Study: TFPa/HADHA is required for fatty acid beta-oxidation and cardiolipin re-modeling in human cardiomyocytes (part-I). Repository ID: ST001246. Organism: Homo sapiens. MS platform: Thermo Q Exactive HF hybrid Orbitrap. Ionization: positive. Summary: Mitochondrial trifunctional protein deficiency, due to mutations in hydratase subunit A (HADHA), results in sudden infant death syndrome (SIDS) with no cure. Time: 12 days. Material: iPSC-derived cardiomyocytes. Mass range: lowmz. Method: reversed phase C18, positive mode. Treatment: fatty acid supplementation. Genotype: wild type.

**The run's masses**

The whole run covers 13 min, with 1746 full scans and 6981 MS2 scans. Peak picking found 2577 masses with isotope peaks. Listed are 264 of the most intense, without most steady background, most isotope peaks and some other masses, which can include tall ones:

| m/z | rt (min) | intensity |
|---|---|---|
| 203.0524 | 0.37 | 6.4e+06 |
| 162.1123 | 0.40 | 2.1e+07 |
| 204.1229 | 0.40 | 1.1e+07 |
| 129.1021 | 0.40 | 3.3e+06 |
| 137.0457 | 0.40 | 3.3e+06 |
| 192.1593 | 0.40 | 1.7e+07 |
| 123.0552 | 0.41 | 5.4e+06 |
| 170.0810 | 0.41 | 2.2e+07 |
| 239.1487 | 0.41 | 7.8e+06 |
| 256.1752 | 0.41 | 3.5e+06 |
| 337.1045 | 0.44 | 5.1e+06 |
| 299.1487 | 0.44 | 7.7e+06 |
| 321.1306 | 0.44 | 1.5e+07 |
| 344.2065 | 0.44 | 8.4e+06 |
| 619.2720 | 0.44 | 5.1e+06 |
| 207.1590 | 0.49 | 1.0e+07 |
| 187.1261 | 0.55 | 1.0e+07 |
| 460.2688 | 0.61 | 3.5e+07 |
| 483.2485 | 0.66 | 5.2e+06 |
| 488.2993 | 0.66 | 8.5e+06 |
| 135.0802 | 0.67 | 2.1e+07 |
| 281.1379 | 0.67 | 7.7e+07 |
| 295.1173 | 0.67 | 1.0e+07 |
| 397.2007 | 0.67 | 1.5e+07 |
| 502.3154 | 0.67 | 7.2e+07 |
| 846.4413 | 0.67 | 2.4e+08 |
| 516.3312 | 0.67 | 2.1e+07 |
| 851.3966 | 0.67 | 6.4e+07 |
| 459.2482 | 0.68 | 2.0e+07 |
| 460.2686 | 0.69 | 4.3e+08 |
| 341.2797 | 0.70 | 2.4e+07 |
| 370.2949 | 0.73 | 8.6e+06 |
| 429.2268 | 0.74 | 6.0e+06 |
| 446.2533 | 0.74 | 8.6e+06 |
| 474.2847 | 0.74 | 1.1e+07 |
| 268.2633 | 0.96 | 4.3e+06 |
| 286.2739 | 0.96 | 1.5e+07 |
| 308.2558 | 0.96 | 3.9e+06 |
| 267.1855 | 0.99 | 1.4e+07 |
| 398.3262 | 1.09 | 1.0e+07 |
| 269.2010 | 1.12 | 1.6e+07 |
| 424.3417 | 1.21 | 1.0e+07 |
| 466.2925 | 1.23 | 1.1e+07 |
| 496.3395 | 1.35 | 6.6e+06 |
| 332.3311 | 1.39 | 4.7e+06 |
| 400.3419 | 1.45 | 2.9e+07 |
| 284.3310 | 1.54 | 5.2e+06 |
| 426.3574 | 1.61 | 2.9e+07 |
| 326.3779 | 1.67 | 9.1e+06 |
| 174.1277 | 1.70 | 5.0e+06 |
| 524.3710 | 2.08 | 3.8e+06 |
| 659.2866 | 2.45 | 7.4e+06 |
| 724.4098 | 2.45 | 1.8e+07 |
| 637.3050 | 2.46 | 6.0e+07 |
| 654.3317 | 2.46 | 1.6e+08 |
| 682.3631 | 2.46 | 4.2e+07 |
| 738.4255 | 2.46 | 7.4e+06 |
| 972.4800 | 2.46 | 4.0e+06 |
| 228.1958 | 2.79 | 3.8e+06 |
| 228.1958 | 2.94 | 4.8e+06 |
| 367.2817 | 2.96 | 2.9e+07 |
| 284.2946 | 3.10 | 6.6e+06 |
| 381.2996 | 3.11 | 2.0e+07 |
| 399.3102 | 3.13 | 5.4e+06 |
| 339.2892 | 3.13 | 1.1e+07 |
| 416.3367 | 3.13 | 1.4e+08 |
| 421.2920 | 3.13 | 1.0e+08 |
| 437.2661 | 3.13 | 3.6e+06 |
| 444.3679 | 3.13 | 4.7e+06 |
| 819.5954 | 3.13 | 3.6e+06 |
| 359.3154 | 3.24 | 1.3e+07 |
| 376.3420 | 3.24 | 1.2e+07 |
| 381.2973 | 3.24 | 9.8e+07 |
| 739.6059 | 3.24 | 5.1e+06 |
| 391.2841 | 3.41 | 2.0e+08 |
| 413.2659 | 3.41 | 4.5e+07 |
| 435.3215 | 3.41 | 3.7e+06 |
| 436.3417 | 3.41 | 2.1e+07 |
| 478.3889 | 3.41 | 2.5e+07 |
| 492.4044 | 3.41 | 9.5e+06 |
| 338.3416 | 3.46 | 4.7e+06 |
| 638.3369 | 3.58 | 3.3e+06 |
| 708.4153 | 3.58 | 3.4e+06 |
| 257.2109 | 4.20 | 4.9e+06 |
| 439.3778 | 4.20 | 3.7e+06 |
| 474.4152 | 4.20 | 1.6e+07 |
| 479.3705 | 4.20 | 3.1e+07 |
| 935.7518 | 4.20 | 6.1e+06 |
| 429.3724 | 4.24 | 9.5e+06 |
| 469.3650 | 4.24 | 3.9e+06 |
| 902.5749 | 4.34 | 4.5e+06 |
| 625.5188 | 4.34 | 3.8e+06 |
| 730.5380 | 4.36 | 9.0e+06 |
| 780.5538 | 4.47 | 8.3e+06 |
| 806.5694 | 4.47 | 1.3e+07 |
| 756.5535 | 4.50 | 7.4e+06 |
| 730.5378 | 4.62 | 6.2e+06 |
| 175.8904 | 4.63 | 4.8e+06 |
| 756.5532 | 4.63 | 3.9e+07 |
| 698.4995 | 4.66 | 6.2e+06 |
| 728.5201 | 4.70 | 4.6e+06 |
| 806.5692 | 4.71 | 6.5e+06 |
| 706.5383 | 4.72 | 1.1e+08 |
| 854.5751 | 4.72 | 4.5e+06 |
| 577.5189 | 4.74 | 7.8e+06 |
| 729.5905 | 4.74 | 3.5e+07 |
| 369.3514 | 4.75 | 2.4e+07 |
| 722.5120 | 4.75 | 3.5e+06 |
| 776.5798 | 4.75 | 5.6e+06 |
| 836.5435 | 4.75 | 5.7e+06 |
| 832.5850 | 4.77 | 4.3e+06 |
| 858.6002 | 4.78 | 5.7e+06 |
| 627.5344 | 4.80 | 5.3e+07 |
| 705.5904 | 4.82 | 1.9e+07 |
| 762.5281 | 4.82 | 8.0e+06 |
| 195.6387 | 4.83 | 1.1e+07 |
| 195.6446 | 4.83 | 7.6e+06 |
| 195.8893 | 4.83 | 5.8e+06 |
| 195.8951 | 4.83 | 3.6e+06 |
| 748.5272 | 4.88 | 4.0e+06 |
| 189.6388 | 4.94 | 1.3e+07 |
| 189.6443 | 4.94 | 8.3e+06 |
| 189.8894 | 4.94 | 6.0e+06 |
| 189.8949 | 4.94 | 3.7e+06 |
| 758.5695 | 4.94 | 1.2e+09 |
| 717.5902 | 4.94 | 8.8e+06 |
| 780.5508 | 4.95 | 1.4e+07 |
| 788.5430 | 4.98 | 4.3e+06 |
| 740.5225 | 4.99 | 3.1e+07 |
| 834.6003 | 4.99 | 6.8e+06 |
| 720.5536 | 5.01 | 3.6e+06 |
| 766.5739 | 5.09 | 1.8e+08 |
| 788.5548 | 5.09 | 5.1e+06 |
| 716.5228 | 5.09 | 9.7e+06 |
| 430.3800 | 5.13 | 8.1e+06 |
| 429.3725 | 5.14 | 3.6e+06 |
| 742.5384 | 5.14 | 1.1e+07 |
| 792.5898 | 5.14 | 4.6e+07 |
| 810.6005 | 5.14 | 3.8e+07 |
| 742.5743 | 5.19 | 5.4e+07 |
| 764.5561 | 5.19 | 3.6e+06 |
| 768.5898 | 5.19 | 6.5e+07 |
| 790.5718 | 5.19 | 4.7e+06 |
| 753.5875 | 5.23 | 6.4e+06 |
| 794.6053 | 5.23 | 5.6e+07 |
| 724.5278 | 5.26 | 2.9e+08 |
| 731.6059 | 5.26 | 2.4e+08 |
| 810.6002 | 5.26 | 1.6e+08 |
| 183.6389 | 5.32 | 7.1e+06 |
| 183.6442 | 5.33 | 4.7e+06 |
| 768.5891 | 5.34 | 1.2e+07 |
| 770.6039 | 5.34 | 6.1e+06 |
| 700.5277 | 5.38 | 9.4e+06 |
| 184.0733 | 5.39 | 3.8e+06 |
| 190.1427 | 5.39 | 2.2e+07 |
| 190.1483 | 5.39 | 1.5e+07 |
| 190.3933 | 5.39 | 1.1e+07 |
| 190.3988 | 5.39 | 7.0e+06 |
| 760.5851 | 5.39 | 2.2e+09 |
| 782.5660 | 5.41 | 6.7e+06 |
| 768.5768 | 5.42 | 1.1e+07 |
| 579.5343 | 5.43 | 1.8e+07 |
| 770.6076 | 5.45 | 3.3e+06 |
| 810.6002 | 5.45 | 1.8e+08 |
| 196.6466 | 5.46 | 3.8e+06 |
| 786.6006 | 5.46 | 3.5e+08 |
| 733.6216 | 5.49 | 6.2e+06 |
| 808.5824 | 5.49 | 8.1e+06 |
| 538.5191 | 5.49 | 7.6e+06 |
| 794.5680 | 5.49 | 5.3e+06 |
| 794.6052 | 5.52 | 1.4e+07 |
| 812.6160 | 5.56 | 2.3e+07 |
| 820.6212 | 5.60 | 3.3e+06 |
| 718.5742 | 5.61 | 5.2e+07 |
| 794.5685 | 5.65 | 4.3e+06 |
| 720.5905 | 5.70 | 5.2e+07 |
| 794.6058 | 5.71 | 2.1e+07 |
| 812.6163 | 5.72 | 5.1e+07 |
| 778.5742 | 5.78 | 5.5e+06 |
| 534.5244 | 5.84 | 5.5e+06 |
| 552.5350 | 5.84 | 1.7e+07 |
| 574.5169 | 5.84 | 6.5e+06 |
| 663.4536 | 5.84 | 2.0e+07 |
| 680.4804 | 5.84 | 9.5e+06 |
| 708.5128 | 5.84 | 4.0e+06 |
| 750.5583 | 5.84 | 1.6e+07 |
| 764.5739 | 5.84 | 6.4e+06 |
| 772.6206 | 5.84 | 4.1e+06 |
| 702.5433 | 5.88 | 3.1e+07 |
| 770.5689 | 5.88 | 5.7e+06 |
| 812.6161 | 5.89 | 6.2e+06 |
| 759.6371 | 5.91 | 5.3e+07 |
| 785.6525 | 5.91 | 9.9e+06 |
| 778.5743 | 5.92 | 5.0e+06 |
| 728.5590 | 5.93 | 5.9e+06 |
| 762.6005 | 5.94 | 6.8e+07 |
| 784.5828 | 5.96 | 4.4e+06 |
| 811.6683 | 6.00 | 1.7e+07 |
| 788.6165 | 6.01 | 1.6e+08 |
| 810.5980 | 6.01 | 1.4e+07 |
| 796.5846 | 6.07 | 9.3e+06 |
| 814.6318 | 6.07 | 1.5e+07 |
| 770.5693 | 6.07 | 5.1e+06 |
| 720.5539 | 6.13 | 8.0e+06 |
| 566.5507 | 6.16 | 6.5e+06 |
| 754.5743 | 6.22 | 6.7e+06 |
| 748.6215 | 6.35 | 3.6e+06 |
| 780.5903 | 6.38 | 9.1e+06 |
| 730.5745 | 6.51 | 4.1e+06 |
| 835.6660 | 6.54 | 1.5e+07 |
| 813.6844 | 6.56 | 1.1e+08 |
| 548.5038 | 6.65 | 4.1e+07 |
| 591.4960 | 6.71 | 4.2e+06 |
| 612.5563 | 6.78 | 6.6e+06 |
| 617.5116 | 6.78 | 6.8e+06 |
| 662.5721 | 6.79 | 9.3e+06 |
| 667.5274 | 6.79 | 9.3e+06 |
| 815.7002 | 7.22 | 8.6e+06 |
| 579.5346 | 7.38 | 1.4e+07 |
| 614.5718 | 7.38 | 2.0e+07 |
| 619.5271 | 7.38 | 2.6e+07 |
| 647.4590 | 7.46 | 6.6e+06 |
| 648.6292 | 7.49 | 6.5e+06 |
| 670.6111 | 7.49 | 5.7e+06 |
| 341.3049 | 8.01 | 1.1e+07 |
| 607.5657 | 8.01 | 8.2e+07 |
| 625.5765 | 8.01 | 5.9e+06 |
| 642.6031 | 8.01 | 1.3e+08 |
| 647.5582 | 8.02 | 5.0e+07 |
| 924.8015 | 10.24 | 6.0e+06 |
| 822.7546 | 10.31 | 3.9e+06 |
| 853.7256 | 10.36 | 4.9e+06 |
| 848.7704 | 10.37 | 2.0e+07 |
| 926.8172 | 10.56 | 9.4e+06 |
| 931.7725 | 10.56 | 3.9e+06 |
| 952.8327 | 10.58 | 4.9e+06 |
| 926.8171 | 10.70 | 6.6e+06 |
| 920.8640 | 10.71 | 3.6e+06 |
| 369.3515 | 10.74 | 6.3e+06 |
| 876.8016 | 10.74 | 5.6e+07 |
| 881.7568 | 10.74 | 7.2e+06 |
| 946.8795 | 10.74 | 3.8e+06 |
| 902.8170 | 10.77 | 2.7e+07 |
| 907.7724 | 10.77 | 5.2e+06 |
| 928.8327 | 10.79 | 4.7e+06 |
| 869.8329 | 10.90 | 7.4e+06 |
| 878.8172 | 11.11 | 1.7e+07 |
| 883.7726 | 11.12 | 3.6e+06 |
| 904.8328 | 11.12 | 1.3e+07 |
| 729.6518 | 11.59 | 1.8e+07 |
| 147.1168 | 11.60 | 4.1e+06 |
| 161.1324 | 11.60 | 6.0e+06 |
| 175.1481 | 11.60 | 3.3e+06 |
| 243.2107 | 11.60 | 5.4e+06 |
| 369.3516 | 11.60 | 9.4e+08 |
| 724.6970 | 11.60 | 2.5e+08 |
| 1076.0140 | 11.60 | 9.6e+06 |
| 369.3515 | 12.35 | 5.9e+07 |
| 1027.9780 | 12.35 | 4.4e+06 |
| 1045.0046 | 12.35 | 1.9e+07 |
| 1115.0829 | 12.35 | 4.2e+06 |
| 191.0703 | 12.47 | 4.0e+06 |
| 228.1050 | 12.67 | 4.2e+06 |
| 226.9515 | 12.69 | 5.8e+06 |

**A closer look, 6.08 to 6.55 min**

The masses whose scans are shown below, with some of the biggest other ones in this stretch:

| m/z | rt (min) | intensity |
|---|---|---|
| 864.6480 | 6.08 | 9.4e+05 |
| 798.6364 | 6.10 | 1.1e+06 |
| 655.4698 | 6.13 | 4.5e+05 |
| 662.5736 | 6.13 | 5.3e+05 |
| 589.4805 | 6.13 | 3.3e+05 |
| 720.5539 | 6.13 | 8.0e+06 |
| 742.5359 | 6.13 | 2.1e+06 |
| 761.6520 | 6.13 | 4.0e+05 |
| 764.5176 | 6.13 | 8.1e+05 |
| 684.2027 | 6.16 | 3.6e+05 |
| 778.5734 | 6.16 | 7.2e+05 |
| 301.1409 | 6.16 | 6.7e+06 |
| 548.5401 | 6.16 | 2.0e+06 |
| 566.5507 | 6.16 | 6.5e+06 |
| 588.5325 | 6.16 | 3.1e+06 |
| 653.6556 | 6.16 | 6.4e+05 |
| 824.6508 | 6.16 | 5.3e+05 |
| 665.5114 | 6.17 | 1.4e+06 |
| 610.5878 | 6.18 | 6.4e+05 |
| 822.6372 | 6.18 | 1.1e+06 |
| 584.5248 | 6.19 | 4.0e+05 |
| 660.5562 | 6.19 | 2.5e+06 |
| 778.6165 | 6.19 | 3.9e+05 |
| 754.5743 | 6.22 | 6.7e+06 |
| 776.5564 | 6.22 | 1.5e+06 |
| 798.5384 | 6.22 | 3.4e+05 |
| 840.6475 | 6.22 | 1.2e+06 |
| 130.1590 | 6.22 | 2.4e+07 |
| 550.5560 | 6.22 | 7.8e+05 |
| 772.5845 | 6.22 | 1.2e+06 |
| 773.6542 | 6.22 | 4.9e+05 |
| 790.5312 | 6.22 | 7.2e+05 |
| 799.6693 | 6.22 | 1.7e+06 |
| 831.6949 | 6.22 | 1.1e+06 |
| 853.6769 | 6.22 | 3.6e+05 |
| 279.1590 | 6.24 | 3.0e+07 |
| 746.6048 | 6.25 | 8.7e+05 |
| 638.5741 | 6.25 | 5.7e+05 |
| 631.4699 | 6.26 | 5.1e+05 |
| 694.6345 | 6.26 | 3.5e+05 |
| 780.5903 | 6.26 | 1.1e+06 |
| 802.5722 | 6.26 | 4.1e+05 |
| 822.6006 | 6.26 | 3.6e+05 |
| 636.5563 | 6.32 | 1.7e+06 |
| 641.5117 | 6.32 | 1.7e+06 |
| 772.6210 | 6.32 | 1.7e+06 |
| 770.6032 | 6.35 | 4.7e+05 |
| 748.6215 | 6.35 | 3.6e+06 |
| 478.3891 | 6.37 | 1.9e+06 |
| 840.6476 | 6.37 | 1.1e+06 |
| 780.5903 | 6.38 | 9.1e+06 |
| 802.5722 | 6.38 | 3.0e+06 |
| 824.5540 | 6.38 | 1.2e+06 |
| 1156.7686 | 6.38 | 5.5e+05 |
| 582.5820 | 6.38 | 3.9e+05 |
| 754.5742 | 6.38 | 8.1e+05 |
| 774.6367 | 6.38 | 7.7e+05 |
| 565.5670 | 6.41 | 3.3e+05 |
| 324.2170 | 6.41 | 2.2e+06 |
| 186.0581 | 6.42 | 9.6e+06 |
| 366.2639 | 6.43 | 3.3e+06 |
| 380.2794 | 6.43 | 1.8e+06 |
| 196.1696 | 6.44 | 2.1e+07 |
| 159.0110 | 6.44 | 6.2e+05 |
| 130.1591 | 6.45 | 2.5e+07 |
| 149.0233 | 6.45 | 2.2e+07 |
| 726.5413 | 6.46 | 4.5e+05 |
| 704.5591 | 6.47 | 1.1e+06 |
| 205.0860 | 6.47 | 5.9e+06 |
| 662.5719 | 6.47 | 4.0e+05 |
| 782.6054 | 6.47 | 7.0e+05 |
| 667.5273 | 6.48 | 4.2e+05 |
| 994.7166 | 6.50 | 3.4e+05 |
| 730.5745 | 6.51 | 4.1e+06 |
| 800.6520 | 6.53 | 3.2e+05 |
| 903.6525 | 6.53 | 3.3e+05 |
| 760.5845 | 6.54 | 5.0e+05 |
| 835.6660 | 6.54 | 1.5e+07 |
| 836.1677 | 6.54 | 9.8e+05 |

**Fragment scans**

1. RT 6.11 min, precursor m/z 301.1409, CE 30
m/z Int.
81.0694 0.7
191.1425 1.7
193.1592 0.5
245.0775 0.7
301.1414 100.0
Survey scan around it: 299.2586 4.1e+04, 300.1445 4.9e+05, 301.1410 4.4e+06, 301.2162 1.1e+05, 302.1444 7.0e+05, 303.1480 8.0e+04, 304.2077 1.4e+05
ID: Tentatively Dibutyl phthalate, CCCCOC(=O)c1ccccc1C(=O)OCCCC or a related isomer (C16H22O4, [M+Na]+). Estimated probability 0.53.
Peak formulas, by exact mass: 81.0694 C6H9+; 191.1425 C13H19O+ (C3H3NaO3 lost); 193.1592 C13H21O+ (C3HNaO3 lost); 245.0775 C12H14NaO4+ (C4H8 lost); 301.1414 C16H22NaO4+ precursor
Chance of each structure for C16H22O4 [M+Na]+: Dibutyl phthalate, CCCCOC(=O)c1ccccc1C(=O)OCCCC, p=0.48; Diisobutyl phthalate, CC(C)COC(=O)c1ccccc1C(=O)OCC(C)C, p=0.24; Dibutyl terephthalate, CCCCOC(=O)c1ccc(C(=O)OCCCC)cc1, p=0.07; not listed, p=0.21

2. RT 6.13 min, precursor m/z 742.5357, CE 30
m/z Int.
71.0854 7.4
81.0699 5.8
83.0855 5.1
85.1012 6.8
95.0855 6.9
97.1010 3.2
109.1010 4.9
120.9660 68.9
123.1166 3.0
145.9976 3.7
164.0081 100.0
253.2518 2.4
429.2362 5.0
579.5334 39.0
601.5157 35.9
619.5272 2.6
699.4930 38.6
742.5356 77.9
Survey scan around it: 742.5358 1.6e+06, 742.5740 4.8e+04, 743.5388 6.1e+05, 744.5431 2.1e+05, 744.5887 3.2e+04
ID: A weak lead: PE 34:0, C39H78NO8P, [M+Na]+. Estimated probability 0.59.
Peak formulas, by exact mass: 71.0854 C5H11+; 81.0699 C6H9+; 83.0855 C6H11+; 85.1012 C6H13+; 95.0855 C7H11+; 109.1010 C8H13+; 164.0081 C2H8NNaO4P+; 601.5157 C37H70NaO4+ (C2H8NO4P lost); 699.4930 C37H73NaO8P+ (C2H5N lost); 742.5356 C39H78NNaO8P+ precursor

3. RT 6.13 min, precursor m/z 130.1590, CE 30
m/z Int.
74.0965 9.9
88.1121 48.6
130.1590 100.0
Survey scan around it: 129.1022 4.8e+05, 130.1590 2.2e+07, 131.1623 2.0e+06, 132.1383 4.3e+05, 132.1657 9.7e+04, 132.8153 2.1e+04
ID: Ion formula C8H20N+; adduct and structure open. Estimated probability 1.00. Class: Organonitrogen compounds.
Peak formulas, by exact mass: 74.0965 C4H12N+ (C4H8 lost); 88.1121 C5H14N+ (C3H6 lost); 130.1590 C8H20N+ precursor

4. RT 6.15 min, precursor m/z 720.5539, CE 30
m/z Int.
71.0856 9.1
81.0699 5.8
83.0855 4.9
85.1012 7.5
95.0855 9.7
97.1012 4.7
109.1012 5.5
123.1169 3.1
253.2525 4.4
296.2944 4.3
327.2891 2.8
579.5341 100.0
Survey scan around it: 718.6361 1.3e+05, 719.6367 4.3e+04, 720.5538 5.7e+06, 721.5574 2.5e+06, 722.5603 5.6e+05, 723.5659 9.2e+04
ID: Appears at about the same time as scan 2, and together they fit one molecule, C39H78NO8P, as [M+Na]+ there and [M+H]+ here. Lipid: PE 34:0 (C39H78NO8P, [M+H]+). Sum composition; the individual chains are not resolved.
Peak formulas, by exact mass: 71.0856 C5H11+; 81.0699 C6H9+; 83.0855 C6H11+; 85.1012 C6H13+; 95.0855 C7H11+; 97.1012 C7H13+; 109.1012 C8H13+; 253.2525 C17H33O+; 296.2944 C19H38NO+; 579.5341 C37H71O4+ (C2H8NO4P lost)

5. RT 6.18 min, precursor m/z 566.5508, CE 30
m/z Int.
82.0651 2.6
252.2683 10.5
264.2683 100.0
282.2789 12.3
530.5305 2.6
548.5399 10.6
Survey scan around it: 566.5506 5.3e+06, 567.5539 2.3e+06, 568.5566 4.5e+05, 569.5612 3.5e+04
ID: ceramide; Cer 18:1;O2/18:0; C36H71NO3; [M+H]+.
Peak formulas, by exact mass: 252.2683 C17H34N+; 264.2683 C18H34N+; 282.2789 C18H36NO+; 548.5399 C36H70NO2+ (H2O lost)

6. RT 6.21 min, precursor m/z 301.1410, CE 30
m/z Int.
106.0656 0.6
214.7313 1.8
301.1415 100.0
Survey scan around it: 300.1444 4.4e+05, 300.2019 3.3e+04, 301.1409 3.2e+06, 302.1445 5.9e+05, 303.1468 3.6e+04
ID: Ion formula C16H22NaO4+; adduct and structure open. A better scan would help confirm this.

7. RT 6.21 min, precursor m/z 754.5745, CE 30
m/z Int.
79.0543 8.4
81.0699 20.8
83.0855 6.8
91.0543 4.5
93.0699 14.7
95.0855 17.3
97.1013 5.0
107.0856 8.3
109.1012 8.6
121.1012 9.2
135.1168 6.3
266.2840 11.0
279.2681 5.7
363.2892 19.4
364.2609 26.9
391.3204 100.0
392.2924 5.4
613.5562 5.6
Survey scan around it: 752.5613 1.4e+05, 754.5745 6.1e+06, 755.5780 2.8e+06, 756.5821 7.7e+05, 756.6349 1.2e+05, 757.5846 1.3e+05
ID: A weak lead: PE O-38:4, C43H80NO7P, [M+H]+. Estimated probability 0.53.
Peak formulas, by exact mass: 79.0543 C6H7+; 81.0699 C6H9+; 83.0855 C6H11+; 91.0543 C7H7+; 93.0699 C7H9+; 95.0855 C7H11+; 97.1013 C7H13+; 107.0856 C8H11+; 109.1012 C8H13+; 121.1012 C9H13+; 135.1168 C10H15+; 266.2840 C18H36N+; 279.2681 C19H35O+; 363.2892 C23H39O3+; 364.2609 C18H39NO4P+; 391.3204 C25H43O3+; 392.2924 C20H43NO4P+; 613.5562 C41H73O3+ (C2H8NO4P lost)

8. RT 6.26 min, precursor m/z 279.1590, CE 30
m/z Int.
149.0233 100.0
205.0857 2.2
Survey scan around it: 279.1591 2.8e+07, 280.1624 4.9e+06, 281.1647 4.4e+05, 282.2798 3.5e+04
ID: Tentatively Dibutyl phthalate, CCCCOC(=O)c1ccccc1C(=O)OCCCC or a related isomer (C16H22O4, [M+H]+). Estimated probability 0.61. Class: Benzene and substituted derivatives.
Peak formulas, by exact mass: 149.0233 C8H5O3+ (C8H18O lost)
Chance of each structure for C16H22O4 [M+H]+: Dibutyl phthalate, CCCCOC(=O)c1ccccc1C(=O)OCCCC, p=0.44; Diisobutyl phthalate, CC(C)COC(=O)c1ccccc1C(=O)OCC(C)C, p=0.06; Octyl hydrogen phthalate, CCCCCCCCOC(=O)c1ccccc1C(=O)O, p=0.05; not listed, p=0.45

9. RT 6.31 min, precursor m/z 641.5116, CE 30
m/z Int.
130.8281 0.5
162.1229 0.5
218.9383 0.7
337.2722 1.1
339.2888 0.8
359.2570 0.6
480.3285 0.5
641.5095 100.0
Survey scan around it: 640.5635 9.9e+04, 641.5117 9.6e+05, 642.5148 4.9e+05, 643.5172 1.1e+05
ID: Likely formula C39H70O5 ([M+Na]+, ion C39H70NaO5+). Estimated probability 0.90. Class: Glycerolipids. A better scan would help confirm this.
Peak formulas, by exact mass: 337.2722 C19H38NaO3+; 339.2888 C21H39O3+; 359.2570 C23H35O3+; 641.5095 C39H70NaO5+ precursor

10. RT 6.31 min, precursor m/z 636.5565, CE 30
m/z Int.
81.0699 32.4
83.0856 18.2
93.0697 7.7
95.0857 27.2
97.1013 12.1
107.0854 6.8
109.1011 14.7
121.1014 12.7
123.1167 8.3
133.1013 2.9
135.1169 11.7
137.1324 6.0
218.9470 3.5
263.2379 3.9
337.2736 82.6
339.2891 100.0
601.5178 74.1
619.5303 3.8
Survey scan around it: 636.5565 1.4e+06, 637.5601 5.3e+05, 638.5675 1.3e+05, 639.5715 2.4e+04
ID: Appears at about the same time as scan 9, and the two masses fit one molecule, C39H70O5, as [M+Na]+ there and [M+NH4]+ here. The fragments point to diacylglycerol: DG 18:1_18:2, C39H70O5, [M+NH4]+.
Peak formulas, by exact mass: 81.0699 C6H9+; 83.0856 C6H11+; 93.0697 C7H9+; 95.0857 C7H11+; 97.1013 C7H13+; 107.0854 C8H11+; 109.1011 C8H13+; 121.1014 C9H13+; 123.1167 C9H15+; 135.1169 C10H15+; 137.1324 C10H17+; 337.2736 C21H37O3+; 339.2891 C21H39O3+; 601.5178 C39H69O4+ (H2O + NH3 lost)

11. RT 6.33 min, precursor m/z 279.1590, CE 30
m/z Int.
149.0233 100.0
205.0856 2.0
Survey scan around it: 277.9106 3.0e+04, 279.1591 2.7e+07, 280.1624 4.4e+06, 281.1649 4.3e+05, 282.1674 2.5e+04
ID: Tentatively Dibutyl phthalate, CCCCOC(=O)c1ccccc1C(=O)OCCCC or a related isomer (C16H22O4, [M+H]+). Estimated probability 0.61. Class: Benzene and substituted derivatives.
Peak formulas, by exact mass: 149.0233 C8H5O3+ (C8H18O lost)
Chance of each structure for C16H22O4 [M+H]+: Dibutyl phthalate, CCCCOC(=O)c1ccccc1C(=O)OCCCC, p=0.44; Diisobutyl phthalate, CC(C)COC(=O)c1ccccc1C(=O)OCC(C)C, p=0.06; Octyl hydrogen phthalate, CCCCCCCCOC(=O)c1ccccc1C(=O)O, p=0.05; not listed, p=0.45

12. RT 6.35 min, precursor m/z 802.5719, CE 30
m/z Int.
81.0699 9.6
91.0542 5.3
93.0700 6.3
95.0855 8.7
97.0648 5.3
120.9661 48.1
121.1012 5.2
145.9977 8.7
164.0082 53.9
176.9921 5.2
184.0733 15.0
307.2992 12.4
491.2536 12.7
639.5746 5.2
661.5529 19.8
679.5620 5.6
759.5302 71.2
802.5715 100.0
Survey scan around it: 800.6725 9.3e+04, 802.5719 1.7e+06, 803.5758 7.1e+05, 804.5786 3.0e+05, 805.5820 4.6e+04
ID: Ion formula probably C45H82NNaO7P+. Estimated probability 0.88. Class: Glycerophospholipids.
Peak formulas, by exact mass: 81.0699 C6H9+; 91.0542 C7H7+; 93.0700 C7H9+; 95.0855 C7H11+; 97.0648 C6H9O+; 121.1012 C9H13+; 145.9977 C2H6NNaO3P+; 164.0082 C2H8NNaO4P+; 176.9921 C3H7NaO5P+; 307.2992 C21H39O+; 491.2536 C25H41NaO6P+; 661.5529 C43H74NaO3+ (C2H8NO4P lost); 759.5302 C43H77NaO7P+ (C2H5N lost); 802.5715 C45H82NNaO7P+ precursor

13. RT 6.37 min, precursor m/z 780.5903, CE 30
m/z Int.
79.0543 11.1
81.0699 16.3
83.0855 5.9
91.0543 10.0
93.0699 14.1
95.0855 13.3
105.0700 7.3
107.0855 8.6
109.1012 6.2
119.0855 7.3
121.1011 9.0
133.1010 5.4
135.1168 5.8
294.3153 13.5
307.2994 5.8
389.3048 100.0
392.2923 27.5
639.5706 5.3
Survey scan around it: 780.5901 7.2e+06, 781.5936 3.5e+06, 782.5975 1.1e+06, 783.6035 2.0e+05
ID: Comes out with scan 12, and the two masses fit one molecule, C45H82NO7P, as [M+Na]+ there and [M+H]+ here. A weak lead: PE O-40:5, C45H82NO7P, [M+H]+. Estimated probability 0.50.
Peak formulas, by exact mass: 79.0543 C6H7+; 81.0699 C6H9+; 83.0855 C6H11+; 91.0543 C7H7+; 93.0699 C7H9+; 95.0855 C7H11+; 105.0700 C8H9+; 107.0855 C8H11+; 109.1012 C8H13+; 119.0855 C9H11+; 121.1011 C9H13+; 133.1010 C10H13+; 135.1168 C10H15+; 294.3153 C20H40N+; 307.2994 C21H39O+; 389.3048 C25H41O3+; 392.2923 C20H43NO4P+; 639.5706 C43H75O3+ (C2H8NO4P lost)

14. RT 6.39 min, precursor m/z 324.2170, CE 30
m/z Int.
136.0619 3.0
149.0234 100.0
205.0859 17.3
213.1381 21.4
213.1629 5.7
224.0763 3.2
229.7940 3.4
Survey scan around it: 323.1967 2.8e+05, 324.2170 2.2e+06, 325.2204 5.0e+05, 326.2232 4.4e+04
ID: Ion formula probably C18H30NO4+. Estimated probability 0.74. Class: Benzene and substituted derivatives.
Peak formulas, by exact mass: 149.0234 C8H5O3+; 213.1629 C16H21+

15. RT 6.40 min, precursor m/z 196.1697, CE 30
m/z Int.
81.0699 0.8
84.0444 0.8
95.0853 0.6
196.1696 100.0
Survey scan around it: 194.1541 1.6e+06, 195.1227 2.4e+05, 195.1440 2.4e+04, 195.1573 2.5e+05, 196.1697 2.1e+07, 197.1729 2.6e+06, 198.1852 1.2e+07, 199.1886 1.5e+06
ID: Ion formula C12H22NO+; adduct and structure open. Estimated probability 1.00.
Peak formulas, by exact mass: 81.0699 C6H9+ (C6H13NO lost); 84.0444 C4H6NO+ (C8H16 lost); 95.0853 C7H11+ (C5H11NO lost); 196.1696 C12H22NO+ precursor

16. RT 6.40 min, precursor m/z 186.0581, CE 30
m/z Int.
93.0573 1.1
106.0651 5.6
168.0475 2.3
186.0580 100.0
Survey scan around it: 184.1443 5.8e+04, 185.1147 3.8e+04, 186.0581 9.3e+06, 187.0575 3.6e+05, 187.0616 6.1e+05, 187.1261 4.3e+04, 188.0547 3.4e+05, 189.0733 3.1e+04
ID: Ion formula probably C8H12NO2S+. This spectrum alone may not be enough to confirm it. Estimated probability 0.82.
Peak formulas, by exact mass: 93.0573 C6H7N+•; 106.0651 C7H8N+ (CH4O2S lost); 168.0475 C8H10NOS+ (H2O lost); 186.0580 C8H12NO2S+ precursor

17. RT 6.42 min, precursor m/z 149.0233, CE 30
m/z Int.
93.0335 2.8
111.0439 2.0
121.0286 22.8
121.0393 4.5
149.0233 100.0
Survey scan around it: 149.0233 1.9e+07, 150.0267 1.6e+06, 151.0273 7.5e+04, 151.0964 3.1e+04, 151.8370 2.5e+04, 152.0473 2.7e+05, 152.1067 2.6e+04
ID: Ion formula C8H5O3+; adduct and structure open. Estimated probability 1.00.
Peak formulas, by exact mass: 93.0335 C6H5O+ (C2O2 lost); 121.0286 C7H5O2+ (CO lost); 149.0233 C8H5O3+ precursor

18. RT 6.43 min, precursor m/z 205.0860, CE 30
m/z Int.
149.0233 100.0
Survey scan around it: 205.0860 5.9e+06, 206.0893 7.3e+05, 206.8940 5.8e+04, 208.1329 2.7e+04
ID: Ion formula C12H13O3+; adduct and structure open. Estimated probability 0.99.
Peak formulas, by exact mass: 149.0233 C8H5O3+ (C4H8 lost)

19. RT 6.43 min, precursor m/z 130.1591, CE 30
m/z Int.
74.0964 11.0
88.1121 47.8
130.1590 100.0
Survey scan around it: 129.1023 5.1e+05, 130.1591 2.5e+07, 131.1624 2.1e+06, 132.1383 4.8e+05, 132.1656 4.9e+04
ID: Ion formula C8H20N+; adduct and structure open. Estimated probability 1.00. Class: Organonitrogen compounds.
Peak formulas, by exact mass: 74.0964 C4H12N+ (C4H8 lost); 88.1121 C5H14N+ (C3H6 lost); 130.1590 C8H20N+ precursor

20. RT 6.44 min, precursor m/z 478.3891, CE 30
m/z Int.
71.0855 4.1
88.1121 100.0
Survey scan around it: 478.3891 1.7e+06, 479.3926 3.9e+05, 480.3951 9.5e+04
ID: Ion formula C29H52NO4+; adduct and structure open. Estimated probability 0.92. Class: Steroids and steroid derivatives.
Peak formulas, by exact mass: 71.0855 C5H11+; 88.1121 C5H14N+

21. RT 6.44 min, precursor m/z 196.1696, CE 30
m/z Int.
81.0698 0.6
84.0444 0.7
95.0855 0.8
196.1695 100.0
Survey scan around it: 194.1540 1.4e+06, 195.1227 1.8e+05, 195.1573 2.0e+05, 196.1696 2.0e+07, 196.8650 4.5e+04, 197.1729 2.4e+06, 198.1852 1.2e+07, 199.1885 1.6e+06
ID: Ion formula C12H22NO+; adduct and structure open. Estimated probability 1.00.
Peak formulas, by exact mass: 81.0698 C6H9+ (C6H13NO lost); 84.0444 C4H6NO+ (C8H16 lost); 95.0855 C7H11+ (C5H11NO lost); 196.1695 C12H22NO+ precursor

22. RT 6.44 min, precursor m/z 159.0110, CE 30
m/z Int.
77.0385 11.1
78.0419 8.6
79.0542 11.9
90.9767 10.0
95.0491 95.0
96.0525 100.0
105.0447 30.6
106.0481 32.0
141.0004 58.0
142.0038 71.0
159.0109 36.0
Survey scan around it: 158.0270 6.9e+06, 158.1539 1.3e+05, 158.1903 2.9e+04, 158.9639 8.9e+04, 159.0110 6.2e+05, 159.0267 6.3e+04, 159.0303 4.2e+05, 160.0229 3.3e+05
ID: Ion formula C6H7O3S+; adduct and structure open. Some main peaks are unassigned, so the spectrum may be mixed.

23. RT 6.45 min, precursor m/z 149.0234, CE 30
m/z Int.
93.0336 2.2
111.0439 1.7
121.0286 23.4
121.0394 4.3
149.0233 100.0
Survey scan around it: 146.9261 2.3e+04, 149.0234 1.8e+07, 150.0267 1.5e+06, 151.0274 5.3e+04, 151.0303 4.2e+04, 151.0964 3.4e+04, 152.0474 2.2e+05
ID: Ion formula C8H5O3+; adduct and structure open. Estimated probability 1.00.
Peak formulas, by exact mass: 93.0336 C6H5O+ (C2O2 lost); 121.0286 C7H5O2+ (CO lost); 149.0233 C8H5O3+ precursor

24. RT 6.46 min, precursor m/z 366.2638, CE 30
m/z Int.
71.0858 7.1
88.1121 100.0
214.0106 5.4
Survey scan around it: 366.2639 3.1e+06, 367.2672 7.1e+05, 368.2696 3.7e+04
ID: Ion formula probably C21H36NO4+. Estimated probability 0.74.
Peak formulas, by exact mass: 71.0858 C5H11+; 88.1121 C5H14N+

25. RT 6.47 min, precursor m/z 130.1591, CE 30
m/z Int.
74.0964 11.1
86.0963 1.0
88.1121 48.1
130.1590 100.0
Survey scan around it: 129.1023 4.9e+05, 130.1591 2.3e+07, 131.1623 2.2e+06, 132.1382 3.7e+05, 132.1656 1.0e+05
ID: Ion formula C8H20N+; adduct and structure open. Estimated probability 1.00. Class: Organonitrogen compounds.
Peak formulas, by exact mass: 74.0964 C4H12N+ (C4H8 lost); 88.1121 C5H14N+ (C3H6 lost); 130.1590 C8H20N+ precursor

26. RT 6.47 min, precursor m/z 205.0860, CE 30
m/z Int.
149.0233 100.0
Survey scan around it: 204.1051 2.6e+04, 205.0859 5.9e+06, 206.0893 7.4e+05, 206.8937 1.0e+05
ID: Ion formula C12H13O3+; adduct and structure open. Estimated probability 0.99.
Peak formulas, by exact mass: 149.0233 C8H5O3+ (C4H8 lost)

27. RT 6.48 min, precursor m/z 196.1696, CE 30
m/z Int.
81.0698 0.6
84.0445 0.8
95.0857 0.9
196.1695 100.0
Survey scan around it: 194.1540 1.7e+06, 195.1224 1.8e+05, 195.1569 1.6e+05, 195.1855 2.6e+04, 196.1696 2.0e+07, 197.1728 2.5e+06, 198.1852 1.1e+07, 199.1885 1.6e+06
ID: Ion formula C12H22NO+; adduct and structure open. Estimated probability 1.00.
Peak formulas, by exact mass: 81.0698 C6H9+ (C6H13NO lost); 84.0445 C4H6NO+ (C8H16 lost); 95.0857 C7H11+ (C5H11NO lost); 196.1695 C12H22NO+ precursor

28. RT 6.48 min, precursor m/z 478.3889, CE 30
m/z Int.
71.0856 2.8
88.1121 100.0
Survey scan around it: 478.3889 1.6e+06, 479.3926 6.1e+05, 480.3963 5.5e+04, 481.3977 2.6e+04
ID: Ion formula probably C29H52NO4+. Estimated probability 0.74.
Peak formulas, by exact mass: 88.1121 C5H14N+

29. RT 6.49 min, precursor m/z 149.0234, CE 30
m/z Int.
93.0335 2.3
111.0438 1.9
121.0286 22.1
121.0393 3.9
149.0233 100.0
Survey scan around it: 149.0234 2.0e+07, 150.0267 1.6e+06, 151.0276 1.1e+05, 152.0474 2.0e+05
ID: Ion formula C8H5O3+; adduct and structure open. Estimated probability 1.00.
Peak formulas, by exact mass: 93.0335 C6H5O+ (C2O2 lost); 121.0286 C7H5O2+ (CO lost); 149.0233 C8H5O3+ precursor

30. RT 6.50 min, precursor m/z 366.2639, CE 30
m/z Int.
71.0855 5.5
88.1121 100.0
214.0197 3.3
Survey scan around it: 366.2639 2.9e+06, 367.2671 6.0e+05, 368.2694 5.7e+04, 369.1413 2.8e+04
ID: Ion formula C21H36NO4+; adduct and structure open. Estimated probability 0.91.
Peak formulas, by exact mass: 71.0855 C5H11+; 88.1121 C5H14N+

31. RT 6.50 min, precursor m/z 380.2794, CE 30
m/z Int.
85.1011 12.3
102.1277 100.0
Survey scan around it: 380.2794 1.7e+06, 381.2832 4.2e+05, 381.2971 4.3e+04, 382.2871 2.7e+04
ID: Ion formula probably C22H38NO4+. Estimated probability 0.82.
Peak formulas, by exact mass: 85.1011 C6H13+; 102.1277 C6H16N+

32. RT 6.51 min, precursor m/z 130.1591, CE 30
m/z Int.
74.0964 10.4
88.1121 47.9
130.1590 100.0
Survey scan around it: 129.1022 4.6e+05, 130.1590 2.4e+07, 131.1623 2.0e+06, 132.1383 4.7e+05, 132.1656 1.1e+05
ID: Ion formula C8H20N+; adduct and structure open. Estimated probability 1.00. Class: Organonitrogen compounds.
Peak formulas, by exact mass: 74.0964 C4H12N+ (C4H8 lost); 88.1121 C5H14N+ (C3H6 lost); 130.1590 C8H20N+ precursor

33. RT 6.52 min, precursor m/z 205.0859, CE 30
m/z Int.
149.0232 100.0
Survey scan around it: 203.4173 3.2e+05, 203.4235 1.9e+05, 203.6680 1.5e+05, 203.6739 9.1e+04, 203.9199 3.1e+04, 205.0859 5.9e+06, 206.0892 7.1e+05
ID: Ion formula C12H13O3+; adduct and structure open. Estimated probability 0.99.
Peak formulas, by exact mass: 149.0232 C8H5O3+ (C4H8 lost)

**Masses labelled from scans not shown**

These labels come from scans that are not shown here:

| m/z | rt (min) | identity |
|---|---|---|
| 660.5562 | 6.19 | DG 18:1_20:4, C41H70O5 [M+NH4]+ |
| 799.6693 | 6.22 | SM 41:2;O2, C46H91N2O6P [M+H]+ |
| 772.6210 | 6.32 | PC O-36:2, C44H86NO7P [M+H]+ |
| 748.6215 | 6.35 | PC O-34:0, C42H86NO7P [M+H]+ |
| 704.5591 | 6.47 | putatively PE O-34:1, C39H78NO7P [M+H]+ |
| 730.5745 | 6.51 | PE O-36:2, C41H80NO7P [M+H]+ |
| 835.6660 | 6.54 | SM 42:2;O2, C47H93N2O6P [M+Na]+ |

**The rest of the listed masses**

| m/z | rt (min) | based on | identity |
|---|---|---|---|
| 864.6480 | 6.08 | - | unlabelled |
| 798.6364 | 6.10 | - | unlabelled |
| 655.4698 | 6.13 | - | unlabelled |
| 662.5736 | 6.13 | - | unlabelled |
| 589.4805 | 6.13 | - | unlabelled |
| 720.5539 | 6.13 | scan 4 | PE 34:0, C39H78NO8P [M+H]+ |
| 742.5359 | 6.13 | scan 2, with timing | probably [M+Na]+ of the molecule that gives 720.5539 (PE 34:0) |
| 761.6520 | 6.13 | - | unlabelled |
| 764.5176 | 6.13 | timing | probably [M+2Na-H]+ of the molecule that gives 720.5539 (PE 34:0) |
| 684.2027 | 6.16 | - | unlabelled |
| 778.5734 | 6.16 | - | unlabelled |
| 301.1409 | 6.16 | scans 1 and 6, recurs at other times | tentatively Dibutyl phthalate or an isomer, C16H22O4 [M+Na]+, usually a lab contaminant (perhaps background, or a peak's tail) |
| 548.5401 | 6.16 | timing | probably [M+H-H2O]+ of the molecule that gives 566.5507 (Cer 18:1;O2/18:0) |
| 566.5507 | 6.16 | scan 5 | Cer 18:1;O2/18:0, C36H71NO3 [M+H]+ |
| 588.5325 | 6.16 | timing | probably [M+Na]+ of the molecule that gives 566.5507 (Cer 18:1;O2/18:0) |
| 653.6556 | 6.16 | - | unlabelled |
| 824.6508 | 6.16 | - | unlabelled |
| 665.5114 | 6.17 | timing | probably [M+Na]+ of the molecule that gives 660.5562 (DG 18:1_20:4) |
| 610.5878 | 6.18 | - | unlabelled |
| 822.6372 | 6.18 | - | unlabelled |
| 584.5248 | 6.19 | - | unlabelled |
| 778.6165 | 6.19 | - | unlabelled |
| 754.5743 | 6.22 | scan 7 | tentatively PE O-38:4, C43H80NO7P [M+H]+ |
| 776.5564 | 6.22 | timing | probably [M+Na]+ of the molecule that gives 754.5743 (tentatively PE O-38:4) |
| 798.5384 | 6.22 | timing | probably [M+2Na-H]+ of the molecule that gives 754.5743 (tentatively PE O-38:4) |
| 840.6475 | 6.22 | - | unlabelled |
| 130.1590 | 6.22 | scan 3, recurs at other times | C8H20N+ (perhaps background, or a peak's tail) |
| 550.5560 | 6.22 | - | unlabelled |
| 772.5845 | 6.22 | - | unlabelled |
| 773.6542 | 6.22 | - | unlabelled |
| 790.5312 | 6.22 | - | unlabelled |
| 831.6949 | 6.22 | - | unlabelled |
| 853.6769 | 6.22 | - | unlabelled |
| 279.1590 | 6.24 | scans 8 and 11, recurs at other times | tentatively Dibutyl phthalate or an isomer, C16H22O4 [M+H]+, usually a lab contaminant (perhaps background, or a peak's tail) |
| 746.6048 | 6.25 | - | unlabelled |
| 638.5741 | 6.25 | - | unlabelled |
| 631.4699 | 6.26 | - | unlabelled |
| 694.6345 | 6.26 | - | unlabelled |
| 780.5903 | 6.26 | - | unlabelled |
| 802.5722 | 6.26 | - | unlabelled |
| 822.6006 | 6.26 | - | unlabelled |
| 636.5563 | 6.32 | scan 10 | DG 18:1_18:2, C39H70O5 [M+NH4]+ |
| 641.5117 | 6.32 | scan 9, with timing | probably [M+Na]+ of the molecule that gives 636.5563 (DG 18:1_18:2) |
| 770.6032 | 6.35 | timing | probably [M+Na]+ of the molecule that gives 748.6215 (PC O-34:0) |
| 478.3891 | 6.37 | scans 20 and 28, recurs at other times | C29H52NO4+ (perhaps background, or a peak's tail) |
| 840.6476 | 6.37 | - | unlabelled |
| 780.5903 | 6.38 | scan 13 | tentatively PE O-40:5, C45H82NO7P [M+H]+ |
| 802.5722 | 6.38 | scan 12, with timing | probably [M+Na]+ of the molecule that gives 780.5903 (tentatively PE O-40:5) |
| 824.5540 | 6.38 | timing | probably [M+2Na-H]+ of the molecule that gives 780.5903 (tentatively PE O-40:5) |
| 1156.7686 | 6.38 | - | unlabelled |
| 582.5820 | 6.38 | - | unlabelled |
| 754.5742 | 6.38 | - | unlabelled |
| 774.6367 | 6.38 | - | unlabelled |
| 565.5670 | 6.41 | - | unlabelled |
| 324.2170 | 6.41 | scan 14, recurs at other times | tentatively C18H30NO4+ (perhaps background, or a peak's tail) |
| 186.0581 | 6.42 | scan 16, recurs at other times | tentatively C8H12NO2S+ (perhaps background, or a peak's tail) |
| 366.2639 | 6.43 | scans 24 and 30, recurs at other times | tentatively C21H36NO4+ (perhaps background, or a peak's tail) |
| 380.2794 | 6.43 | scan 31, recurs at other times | tentatively C22H38NO4+ (perhaps background, or a peak's tail) |
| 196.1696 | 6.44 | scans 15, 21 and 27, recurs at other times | C12H22NO+ (perhaps background, or a peak's tail) |
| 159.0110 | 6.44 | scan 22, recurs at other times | probably C6H7O3S+ (the spectrum may be mixed) (perhaps background, or a peak's tail) |
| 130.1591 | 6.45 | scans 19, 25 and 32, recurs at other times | C8H20N+ (perhaps background, or a peak's tail) |
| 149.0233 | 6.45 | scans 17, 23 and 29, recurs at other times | C8H5O3+ (perhaps background, or a peak's tail) |
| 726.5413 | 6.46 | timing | probably [M+Na]+ of the molecule that gives 704.5591 (putatively PE O-34:1) |
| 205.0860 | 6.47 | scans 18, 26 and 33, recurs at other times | C12H13O3+ (perhaps background, or a peak's tail) |
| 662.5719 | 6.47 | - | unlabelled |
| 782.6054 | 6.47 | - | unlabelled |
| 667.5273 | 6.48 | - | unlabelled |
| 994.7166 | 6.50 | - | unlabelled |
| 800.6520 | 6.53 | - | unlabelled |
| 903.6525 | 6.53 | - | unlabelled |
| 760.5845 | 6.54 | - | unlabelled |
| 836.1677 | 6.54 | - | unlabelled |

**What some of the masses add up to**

- At 6.13 min, 3 masses probably come from one molecule, PE 34:0 (C39H78NO8P): 720.5539 [M+H]+, 742.5359 [M+Na]+ and 764.5176 [M+2Na-H]+.
- At 6.16 min, 3 masses probably come from one molecule, Cer 18:1;O2/18:0 (C36H71NO3): 566.5507 [M+H]+, 588.5325 [M+Na]+ and 548.5401 [M+H-H2O]+.
- At 6.19 min, 2 masses probably come from one molecule, DG 18:1_20:4 (C41H70O5): 660.5562 [M+NH4]+ and 665.5114 [M+Na]+.
- At 6.22 min, 3 masses probably come from one molecule, tentatively PE O-38:4 (C43H80NO7P): 754.5743 [M+H]+, 776.5564 [M+Na]+ and 798.5384 [M+2Na-H]+.
- At 6.32 min, 2 masses probably come from one molecule, DG 18:1_18:2 (C39H70O5): 636.5563 [M+NH4]+ and 641.5117 [M+Na]+.
- At 6.35 min, 2 masses probably come from one molecule, PC O-34:0 (C42H86NO7P): 748.6215 [M+H]+ and 770.6032 [M+Na]+.
- At 6.38 min, 3 masses probably come from one molecule, tentatively PE O-40:5 (C45H82NO7P): 780.5903 [M+H]+, 802.5722 [M+Na]+ and 824.5540 [M+2Na-H]+.
- At 6.47 min, 2 masses probably come from one molecule, putatively PE O-34:1 (C39H78NO7P): 704.5591 [M+H]+ and 726.5413 [M+Na]+.